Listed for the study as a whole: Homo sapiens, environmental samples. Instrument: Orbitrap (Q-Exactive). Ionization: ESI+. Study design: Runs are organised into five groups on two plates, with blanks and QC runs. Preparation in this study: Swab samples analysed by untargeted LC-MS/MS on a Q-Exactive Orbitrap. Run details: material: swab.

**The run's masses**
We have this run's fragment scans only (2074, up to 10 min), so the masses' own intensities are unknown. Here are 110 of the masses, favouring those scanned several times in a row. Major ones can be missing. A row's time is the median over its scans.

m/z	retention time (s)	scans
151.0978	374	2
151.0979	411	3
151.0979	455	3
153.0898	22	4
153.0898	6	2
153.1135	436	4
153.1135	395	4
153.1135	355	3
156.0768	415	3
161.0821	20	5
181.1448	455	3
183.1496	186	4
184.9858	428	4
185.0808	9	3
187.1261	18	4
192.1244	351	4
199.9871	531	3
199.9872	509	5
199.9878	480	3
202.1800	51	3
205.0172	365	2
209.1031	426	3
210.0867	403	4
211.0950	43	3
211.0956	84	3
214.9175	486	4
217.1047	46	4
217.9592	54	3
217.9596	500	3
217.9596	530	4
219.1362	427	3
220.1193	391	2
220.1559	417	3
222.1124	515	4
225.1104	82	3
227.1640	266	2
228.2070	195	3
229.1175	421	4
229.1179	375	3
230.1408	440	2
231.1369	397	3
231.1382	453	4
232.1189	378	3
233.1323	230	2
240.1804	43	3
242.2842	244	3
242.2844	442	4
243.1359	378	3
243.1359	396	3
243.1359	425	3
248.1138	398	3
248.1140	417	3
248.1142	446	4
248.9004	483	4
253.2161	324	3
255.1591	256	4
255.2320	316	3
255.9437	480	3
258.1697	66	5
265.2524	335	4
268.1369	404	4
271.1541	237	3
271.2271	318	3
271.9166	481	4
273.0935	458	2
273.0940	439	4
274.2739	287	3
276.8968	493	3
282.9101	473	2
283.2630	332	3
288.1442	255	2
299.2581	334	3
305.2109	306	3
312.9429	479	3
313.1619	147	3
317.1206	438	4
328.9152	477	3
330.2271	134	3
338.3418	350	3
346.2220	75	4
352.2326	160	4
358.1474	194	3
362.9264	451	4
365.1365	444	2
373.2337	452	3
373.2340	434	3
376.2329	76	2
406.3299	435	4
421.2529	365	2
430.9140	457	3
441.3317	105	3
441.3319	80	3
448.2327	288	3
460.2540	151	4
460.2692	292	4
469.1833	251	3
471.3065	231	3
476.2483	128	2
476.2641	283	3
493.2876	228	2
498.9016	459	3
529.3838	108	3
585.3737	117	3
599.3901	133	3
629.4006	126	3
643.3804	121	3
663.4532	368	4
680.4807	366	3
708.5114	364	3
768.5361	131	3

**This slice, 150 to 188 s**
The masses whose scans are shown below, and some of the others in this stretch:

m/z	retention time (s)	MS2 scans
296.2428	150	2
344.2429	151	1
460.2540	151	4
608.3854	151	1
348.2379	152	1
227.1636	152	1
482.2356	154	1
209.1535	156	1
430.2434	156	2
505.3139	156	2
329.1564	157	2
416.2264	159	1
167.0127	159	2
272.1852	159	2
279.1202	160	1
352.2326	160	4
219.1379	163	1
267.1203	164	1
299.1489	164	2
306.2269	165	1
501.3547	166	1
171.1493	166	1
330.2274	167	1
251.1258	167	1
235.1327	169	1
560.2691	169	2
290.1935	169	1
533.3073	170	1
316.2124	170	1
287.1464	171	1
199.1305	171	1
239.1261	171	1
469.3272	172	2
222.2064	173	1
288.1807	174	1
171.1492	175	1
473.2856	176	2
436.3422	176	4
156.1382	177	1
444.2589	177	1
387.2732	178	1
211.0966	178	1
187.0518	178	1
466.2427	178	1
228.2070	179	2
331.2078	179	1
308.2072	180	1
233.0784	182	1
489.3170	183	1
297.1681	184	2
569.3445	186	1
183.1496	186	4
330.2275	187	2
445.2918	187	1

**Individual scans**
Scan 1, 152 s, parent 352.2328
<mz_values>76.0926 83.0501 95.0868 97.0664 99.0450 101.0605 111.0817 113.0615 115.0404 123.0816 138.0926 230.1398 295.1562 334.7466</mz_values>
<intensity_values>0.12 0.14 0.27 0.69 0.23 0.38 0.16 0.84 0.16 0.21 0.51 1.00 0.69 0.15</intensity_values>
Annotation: Ion formula probably C16H34NO7+. This ion alone may not settle the call. Some main peaks are unassigned, so the spectrum may be mixed.

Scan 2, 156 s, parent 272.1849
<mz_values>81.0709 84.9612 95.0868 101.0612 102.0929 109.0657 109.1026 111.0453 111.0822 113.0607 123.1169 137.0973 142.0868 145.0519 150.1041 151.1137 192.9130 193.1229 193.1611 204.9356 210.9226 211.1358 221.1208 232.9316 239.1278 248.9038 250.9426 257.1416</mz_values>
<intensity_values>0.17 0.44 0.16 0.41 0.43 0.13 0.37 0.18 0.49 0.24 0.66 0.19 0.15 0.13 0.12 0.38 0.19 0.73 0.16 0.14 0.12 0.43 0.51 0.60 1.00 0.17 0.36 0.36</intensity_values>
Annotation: Low-mass fragments fit 142.0868 C7H12NO2+, 113.0607 C6H9O2+, 109.0657 C7H9O+. No confident formula. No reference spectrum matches.

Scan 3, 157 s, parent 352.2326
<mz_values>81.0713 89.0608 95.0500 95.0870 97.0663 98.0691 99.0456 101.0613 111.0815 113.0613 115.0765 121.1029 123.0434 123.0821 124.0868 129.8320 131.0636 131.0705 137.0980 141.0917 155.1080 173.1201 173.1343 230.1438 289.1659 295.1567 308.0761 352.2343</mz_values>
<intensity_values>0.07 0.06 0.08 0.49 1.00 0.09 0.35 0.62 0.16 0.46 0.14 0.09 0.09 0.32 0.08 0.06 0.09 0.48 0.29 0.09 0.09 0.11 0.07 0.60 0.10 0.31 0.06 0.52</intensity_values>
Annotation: The ion is C16H34NO7+. This scan alone may not settle the call.

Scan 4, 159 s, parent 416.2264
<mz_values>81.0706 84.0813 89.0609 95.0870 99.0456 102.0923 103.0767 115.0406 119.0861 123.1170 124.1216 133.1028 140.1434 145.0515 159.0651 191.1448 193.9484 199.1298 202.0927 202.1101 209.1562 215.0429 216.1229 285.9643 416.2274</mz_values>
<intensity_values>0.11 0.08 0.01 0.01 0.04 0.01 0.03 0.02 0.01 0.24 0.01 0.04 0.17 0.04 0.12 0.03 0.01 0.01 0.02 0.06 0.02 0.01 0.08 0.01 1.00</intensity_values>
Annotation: Likely formula C20H33NO8 ([M+H]+, ion C20H34NO8+). This scan alone may not settle the call.
Ranked candidates for C20H33NO8 [M+H]+: 0.15 COC(=O)CCC(=O)OCCN1C(C)(C)CC(OC(=O)CCC(=O)O)CC1(C)C (in silico); 0.85 none of these
Peaks: m/z 81.0706 C6H9+; m/z 84.0813 C5H10N+; m/z 89.0609 C4H9O2+; m/z 102.0923 C5H12NO+; m/z 140.1434 C9H18N+; m/z 159.0651 C7H11O4+; m/z 216.1229 C10H18NO4+; m/z 416.2274 C20H34NO8+ precursor

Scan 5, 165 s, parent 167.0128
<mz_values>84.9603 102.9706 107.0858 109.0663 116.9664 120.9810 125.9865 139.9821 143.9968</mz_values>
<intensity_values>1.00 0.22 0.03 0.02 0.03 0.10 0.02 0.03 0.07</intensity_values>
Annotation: Likely inorganic or metal-containing ion.

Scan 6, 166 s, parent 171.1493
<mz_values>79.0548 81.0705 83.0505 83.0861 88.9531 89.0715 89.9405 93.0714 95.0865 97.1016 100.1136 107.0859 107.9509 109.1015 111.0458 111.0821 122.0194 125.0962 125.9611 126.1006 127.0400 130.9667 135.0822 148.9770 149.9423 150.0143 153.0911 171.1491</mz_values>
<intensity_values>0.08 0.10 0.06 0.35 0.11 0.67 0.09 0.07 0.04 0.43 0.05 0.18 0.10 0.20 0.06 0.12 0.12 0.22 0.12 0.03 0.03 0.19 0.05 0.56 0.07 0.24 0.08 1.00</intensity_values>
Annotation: Likely formula C9H18N2O ([M+H]+, ion C9H19N2O+).
Ranked candidates for C9H18N2O [M+H]+: 0.12 1-Cyclohexyl-3-ethylurea, CCNC(=O)NC1CCCCC1; 0.88 none of these
Peaks: m/z 79.0548 C6H7+; m/z 81.0705 C6H9+ (C3H10N2O lost); m/z 83.0861 C6H11+ (C3H8N2O lost); m/z 89.0715 C3H9N2O+ (C6H10 lost); m/z 95.0865 C7H11+ (C2H8N2O lost); m/z 97.1016 C7H13+ (C2H6N2O lost); m/z 107.0859 C8H11+; m/z 109.1015 C8H13+ (CH6N2O lost); m/z 125.0962 C8H13O+ (CH6N2 lost); m/z 171.1491 C9H19N2O+ precursor

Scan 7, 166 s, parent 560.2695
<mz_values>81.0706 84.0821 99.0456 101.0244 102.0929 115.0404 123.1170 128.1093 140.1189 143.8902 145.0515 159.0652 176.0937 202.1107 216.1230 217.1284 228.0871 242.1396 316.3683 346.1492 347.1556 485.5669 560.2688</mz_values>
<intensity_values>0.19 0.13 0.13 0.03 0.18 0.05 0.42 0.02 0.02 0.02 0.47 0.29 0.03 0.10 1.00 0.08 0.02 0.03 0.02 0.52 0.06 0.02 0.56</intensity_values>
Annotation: Low-mass fragments fit 81.0706 C6H9+. No confident formula. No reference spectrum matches.

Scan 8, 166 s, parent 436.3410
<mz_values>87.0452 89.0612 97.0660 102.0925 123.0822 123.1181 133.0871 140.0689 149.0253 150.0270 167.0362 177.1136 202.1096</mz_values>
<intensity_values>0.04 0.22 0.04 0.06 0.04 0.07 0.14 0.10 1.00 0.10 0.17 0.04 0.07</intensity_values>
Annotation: The ion is C26H46NO4+. This scan alone may not settle the call.

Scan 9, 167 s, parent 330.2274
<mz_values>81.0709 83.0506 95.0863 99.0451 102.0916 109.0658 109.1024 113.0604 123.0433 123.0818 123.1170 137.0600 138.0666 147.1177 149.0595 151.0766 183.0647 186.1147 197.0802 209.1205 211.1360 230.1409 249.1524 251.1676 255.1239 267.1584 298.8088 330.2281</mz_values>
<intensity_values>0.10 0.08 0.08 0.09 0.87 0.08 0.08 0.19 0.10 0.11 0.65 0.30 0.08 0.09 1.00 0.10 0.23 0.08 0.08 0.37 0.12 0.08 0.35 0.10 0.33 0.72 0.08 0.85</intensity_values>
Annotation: Ion formula probably C17H32NO5+.
Ranked candidates for C17H28O5 [M+NH4]+: 0.11 Arteether, CCOC1OC2OC3(C)CCC4C(C)CCC(C1C)C24OO3; 0.89 none of these
Peaks: m/z 81.0709 C6H9+; m/z 95.0863 C7H11+; m/z 99.0451 C5H7O2+; m/z 102.0916 C5H12NO+; m/z 109.0658 C7H9O+; m/z 109.1024 C8H13+; m/z 113.0604 C6H9O2+; m/z 137.0600 C8H9O2+; m/z 147.1177 C11H15+; m/z 149.0595 C9H9O2+; m/z 151.0766 C9H11O2+; m/z 211.1360 C15H17N+•; m/z 330.2281 C17H32NO5+ precursor

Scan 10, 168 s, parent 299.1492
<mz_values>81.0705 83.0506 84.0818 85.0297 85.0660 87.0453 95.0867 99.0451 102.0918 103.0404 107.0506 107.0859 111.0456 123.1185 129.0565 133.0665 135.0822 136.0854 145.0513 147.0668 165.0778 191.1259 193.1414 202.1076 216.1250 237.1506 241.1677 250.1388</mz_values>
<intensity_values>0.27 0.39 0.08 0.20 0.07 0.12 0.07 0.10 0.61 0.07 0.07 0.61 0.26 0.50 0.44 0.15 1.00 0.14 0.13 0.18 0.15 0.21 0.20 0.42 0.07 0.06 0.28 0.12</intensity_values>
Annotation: Ion formula probably C15H23O6+. This scan alone may not settle the call. Some main peaks are unassigned, so the spectrum may be mixed.

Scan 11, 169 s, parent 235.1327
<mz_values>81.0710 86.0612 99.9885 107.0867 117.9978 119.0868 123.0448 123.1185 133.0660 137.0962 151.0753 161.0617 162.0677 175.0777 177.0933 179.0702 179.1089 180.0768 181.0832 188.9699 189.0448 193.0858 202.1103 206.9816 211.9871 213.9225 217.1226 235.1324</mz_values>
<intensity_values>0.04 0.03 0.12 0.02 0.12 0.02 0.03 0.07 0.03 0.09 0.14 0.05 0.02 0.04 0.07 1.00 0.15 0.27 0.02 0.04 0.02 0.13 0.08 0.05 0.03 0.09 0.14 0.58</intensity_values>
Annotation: Ion formula probably C14H19O3+.
Peaks: m/z 81.0710 C6H9+ (C8H10O3 lost); m/z 137.0962 C9H13O+ (C5H6O2 lost); m/z 151.0753 C9H11O2+ (C5H8O lost); m/z 179.0702 C10H11O3+ (C4H8 lost); m/z 193.0858 C11H13O3+ (C3H6 lost); m/z 217.1226 C14H17O2+ (H2O lost); m/z 235.1324 C14H19O3+ precursor

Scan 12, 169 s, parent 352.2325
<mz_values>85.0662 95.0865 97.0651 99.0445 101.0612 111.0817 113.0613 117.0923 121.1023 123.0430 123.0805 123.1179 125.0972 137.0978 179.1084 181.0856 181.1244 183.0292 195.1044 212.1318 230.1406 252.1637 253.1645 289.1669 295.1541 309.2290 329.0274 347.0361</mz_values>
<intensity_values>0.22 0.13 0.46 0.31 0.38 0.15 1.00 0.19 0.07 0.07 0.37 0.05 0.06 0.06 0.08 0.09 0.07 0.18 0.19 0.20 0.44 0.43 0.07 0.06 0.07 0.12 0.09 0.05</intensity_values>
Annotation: Likely formula C16H30O7 ([M+NH4]+, ion C16H34NO7+).

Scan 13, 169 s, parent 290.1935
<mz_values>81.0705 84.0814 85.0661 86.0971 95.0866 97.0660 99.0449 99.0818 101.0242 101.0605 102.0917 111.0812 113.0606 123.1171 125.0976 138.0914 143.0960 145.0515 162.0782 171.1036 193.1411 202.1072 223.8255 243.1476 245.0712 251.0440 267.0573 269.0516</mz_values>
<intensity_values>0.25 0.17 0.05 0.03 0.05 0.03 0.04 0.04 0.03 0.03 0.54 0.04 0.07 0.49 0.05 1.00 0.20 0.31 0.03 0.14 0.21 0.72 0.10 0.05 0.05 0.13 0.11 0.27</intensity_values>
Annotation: Ion formula probably C12H29NNaO5+. This ion alone may not settle the call.
Peaks: m/z 81.0705 C6H9+; m/z 84.0814 C5H10N+; m/z 95.0866 C7H11+; m/z 102.0917 C5H12NO+; m/z 111.0812 C7H11O+; m/z 113.0606 C6H9O2+; m/z 138.0914 C8H12NO+

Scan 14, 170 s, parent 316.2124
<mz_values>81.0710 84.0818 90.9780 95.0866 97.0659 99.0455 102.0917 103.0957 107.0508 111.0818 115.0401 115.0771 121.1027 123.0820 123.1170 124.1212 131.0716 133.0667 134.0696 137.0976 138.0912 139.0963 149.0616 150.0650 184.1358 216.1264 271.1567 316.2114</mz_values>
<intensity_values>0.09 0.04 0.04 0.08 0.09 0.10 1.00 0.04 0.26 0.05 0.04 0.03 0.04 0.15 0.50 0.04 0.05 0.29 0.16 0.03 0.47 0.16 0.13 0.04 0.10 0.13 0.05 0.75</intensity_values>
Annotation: The ion is C16H30NO5+. This scan alone may not settle the call.
Ranked candidates for C16H29NO5 [M+H]+: 0.12 COC(=O)CCC(=O)OCCN1C(C)(C)CC(O)CC1(C)C; 0.05 CC1(C)CC(OC(=O)CCCC(=O)O)CC(C)(C)N1CCO (in silico); 0.03 C=C(CC(=O)OC)OOCCN1C(C)(C)CC(O)CC1(C)C; 0.80 none of these
Peaks: m/z 81.0710 C6H9+; m/z 84.0818 C5H10N+; m/z 95.0866 C7H11+; m/z 97.0659 C6H9O+; m/z 102.0917 C5H12NO+; m/z 131.0716 C6H11O3+ (C10H19NO2 lost); m/z 138.0912 C8H12NO+ (C8H18O4 lost); m/z 316.2114 C16H30NO5+ precursor

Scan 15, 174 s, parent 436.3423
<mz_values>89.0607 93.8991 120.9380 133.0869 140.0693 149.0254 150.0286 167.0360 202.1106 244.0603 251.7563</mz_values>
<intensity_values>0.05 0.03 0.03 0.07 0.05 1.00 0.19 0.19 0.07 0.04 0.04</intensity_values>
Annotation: The ion is C26H46NO4+. This scan alone may not settle the call.

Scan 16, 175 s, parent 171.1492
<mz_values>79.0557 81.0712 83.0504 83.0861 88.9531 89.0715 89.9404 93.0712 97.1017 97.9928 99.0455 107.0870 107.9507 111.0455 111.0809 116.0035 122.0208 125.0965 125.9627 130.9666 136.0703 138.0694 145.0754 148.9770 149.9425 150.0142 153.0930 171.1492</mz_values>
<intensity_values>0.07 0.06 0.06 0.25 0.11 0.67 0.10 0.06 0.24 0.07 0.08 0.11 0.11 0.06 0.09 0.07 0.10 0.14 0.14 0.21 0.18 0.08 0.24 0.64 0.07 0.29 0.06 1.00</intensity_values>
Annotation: Likely formula C9H18N2O ([M+H]+, ion C9H19N2O+).

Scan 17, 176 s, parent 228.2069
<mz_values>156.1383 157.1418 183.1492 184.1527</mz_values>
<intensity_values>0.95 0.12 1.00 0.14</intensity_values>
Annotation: Ion formula probably C12H26N3O+. This scan alone may not settle the call.
Peaks: m/z 156.1383 C9H18NO+ (C3H8N2 lost); m/z 183.1492 C10H19N2O+ (C2H7N lost)

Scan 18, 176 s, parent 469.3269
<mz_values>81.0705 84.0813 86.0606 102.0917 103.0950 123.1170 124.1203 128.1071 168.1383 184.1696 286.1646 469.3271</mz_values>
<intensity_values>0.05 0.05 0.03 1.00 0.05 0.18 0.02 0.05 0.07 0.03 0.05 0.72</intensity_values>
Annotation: Ion formula probably C25H45N2O6+.
Peaks: m/z 81.0705 C6H9+; m/z 84.0813 C5H10N+; m/z 102.0917 C5H12NO+; m/z 128.1071 C7H14NO+; m/z 168.1383 C10H18NO+; m/z 286.1646 C14H24NO5+ (C11H21NO lost); m/z 469.3271 C25H45N2O6+ precursor

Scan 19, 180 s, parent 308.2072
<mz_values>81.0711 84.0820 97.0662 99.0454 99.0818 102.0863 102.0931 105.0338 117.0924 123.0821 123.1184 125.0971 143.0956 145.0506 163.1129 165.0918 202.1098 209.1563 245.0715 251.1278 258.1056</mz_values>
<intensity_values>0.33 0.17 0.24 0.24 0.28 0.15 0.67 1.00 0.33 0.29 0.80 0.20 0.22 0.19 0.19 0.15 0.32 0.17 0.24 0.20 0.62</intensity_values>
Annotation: Ion formula probably C14H30NO6+. This scan alone may not settle the call. Some main peaks are unassigned, so the spectrum may be mixed.

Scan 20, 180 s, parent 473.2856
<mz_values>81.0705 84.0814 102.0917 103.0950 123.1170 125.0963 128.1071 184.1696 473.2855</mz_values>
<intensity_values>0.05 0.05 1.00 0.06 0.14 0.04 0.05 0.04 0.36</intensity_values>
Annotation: Ion formula probably C23H41N2O8+.
Peaks: m/z 81.0705 C6H9+; m/z 84.0814 C5H10N+; m/z 102.0917 C5H12NO+; m/z 128.1071 C7H14NO+; m/z 184.1696 C11H22NO+; m/z 473.2855 C23H41N2O8+ precursor

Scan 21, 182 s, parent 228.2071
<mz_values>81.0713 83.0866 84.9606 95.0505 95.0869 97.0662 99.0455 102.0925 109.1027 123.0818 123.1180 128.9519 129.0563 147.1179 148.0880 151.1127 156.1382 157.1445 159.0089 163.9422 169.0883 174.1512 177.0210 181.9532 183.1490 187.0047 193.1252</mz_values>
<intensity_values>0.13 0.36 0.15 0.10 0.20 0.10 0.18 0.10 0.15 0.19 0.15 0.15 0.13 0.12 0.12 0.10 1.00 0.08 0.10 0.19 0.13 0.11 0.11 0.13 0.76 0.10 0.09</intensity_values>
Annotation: Ion formula probably C12H26N3O+. This scan alone may not settle the call.

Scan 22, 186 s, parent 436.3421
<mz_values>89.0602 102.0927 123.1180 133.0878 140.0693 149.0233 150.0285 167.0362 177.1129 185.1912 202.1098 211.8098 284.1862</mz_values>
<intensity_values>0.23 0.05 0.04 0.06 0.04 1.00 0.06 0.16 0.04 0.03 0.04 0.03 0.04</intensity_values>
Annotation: Likely formula C26H42O4 ([M+NH4]+, ion C26H46NO4+). Class: Benzene and substituted derivatives.
Ranked candidates for C26H42O4 [M+NH4]+: 0.10 Dinonyl phthalate, CCCCCCCCCOC(=O)c1ccccc1C(=O)OCCCCCCCCC; 0.03 dinonan-2-yl benzene-1,3-dicarboxylate, CCCCCCCC(C)OC(=O)c1cccc(C(=O)OC(C)CCCCCCC)c1; 0.03 Di(2,6-dimethyl-4-heptyl) phthalate, CC(C)CC(CC(C)C)OC(=O)c1ccccc1C(=O)OC(CC(C)C)CC(C)C; 0.84 none of these
Peaks: m/z 149.0233 C8H5O3+

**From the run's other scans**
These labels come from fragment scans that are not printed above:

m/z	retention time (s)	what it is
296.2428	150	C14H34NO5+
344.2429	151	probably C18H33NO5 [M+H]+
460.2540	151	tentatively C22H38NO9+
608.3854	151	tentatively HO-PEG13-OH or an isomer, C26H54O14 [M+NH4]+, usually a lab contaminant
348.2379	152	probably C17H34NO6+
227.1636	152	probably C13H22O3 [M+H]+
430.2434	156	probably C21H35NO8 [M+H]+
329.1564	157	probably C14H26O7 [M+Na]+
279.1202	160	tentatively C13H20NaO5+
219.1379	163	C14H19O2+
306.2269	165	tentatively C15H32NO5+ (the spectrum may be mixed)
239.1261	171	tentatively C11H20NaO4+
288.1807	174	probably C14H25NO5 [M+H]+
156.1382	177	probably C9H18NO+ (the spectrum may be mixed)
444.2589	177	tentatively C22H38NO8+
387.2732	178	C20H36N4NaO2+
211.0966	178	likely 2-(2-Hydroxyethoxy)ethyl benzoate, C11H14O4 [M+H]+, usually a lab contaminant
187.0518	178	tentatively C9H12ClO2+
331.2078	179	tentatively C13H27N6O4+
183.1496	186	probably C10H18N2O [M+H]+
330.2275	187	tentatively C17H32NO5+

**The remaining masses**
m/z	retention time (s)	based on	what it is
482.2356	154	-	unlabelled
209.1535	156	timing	probably [M+H-H2O]+ of the molecule that gives 227.1636 (C13H22O3)
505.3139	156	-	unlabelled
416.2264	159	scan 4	probably C20H33NO8 [M+H]+
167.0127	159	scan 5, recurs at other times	probably an inorganic or metal-containing ion (perhaps background, or a peak's tail)
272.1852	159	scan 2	unlabelled
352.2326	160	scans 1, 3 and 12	probably C16H30O7 [M+NH4]+
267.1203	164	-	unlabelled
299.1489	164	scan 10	tentatively C15H23O6+ (the spectrum may be mixed)
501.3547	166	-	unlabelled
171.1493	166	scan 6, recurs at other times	probably C9H18N2O [M+H]+ (perhaps background, or a peak's tail)
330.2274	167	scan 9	tentatively C17H32NO5+
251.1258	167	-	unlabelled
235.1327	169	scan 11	tentatively C14H19O3+
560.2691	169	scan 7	unlabelled
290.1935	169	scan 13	tentatively C12H29NNaO5+
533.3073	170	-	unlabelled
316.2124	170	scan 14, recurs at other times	probably C16H30NO5+ (perhaps background, or a peak's tail)
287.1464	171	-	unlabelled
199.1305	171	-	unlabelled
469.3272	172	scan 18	tentatively C25H45N2O6+
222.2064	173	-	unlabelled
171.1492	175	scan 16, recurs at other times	probably C9H18N2O [M+H]+ (perhaps background, or a peak's tail)
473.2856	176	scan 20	tentatively C23H41N2O8+
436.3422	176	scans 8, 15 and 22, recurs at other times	probably C26H42O4 [M+NH4]+ (perhaps background, or a peak's tail)
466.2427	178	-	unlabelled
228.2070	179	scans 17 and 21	tentatively C12H26N3O+
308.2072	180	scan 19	tentatively C14H30NO6+ (the spectrum may be mixed)
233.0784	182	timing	probably [M+Na]+ of the molecule that gives 211.0966 (likely 2-(2-Hydroxyethoxy)ethyl benzoate), usually a lab contaminant
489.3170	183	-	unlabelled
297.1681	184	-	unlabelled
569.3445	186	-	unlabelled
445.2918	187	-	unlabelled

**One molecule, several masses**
- At 152 s, 2 masses probably come from one molecule, C13H22O3: 227.1636 [M+H]+ and 209.1535 [M+H-H2O]+.
- At 178 s, 2 masses probably come from one molecule, likely 2-(2-Hydroxyethoxy)ethyl benzoate (C11H14O4), usually a lab contaminant: 211.0966 [M+H]+ and 233.0784 [M+Na]+.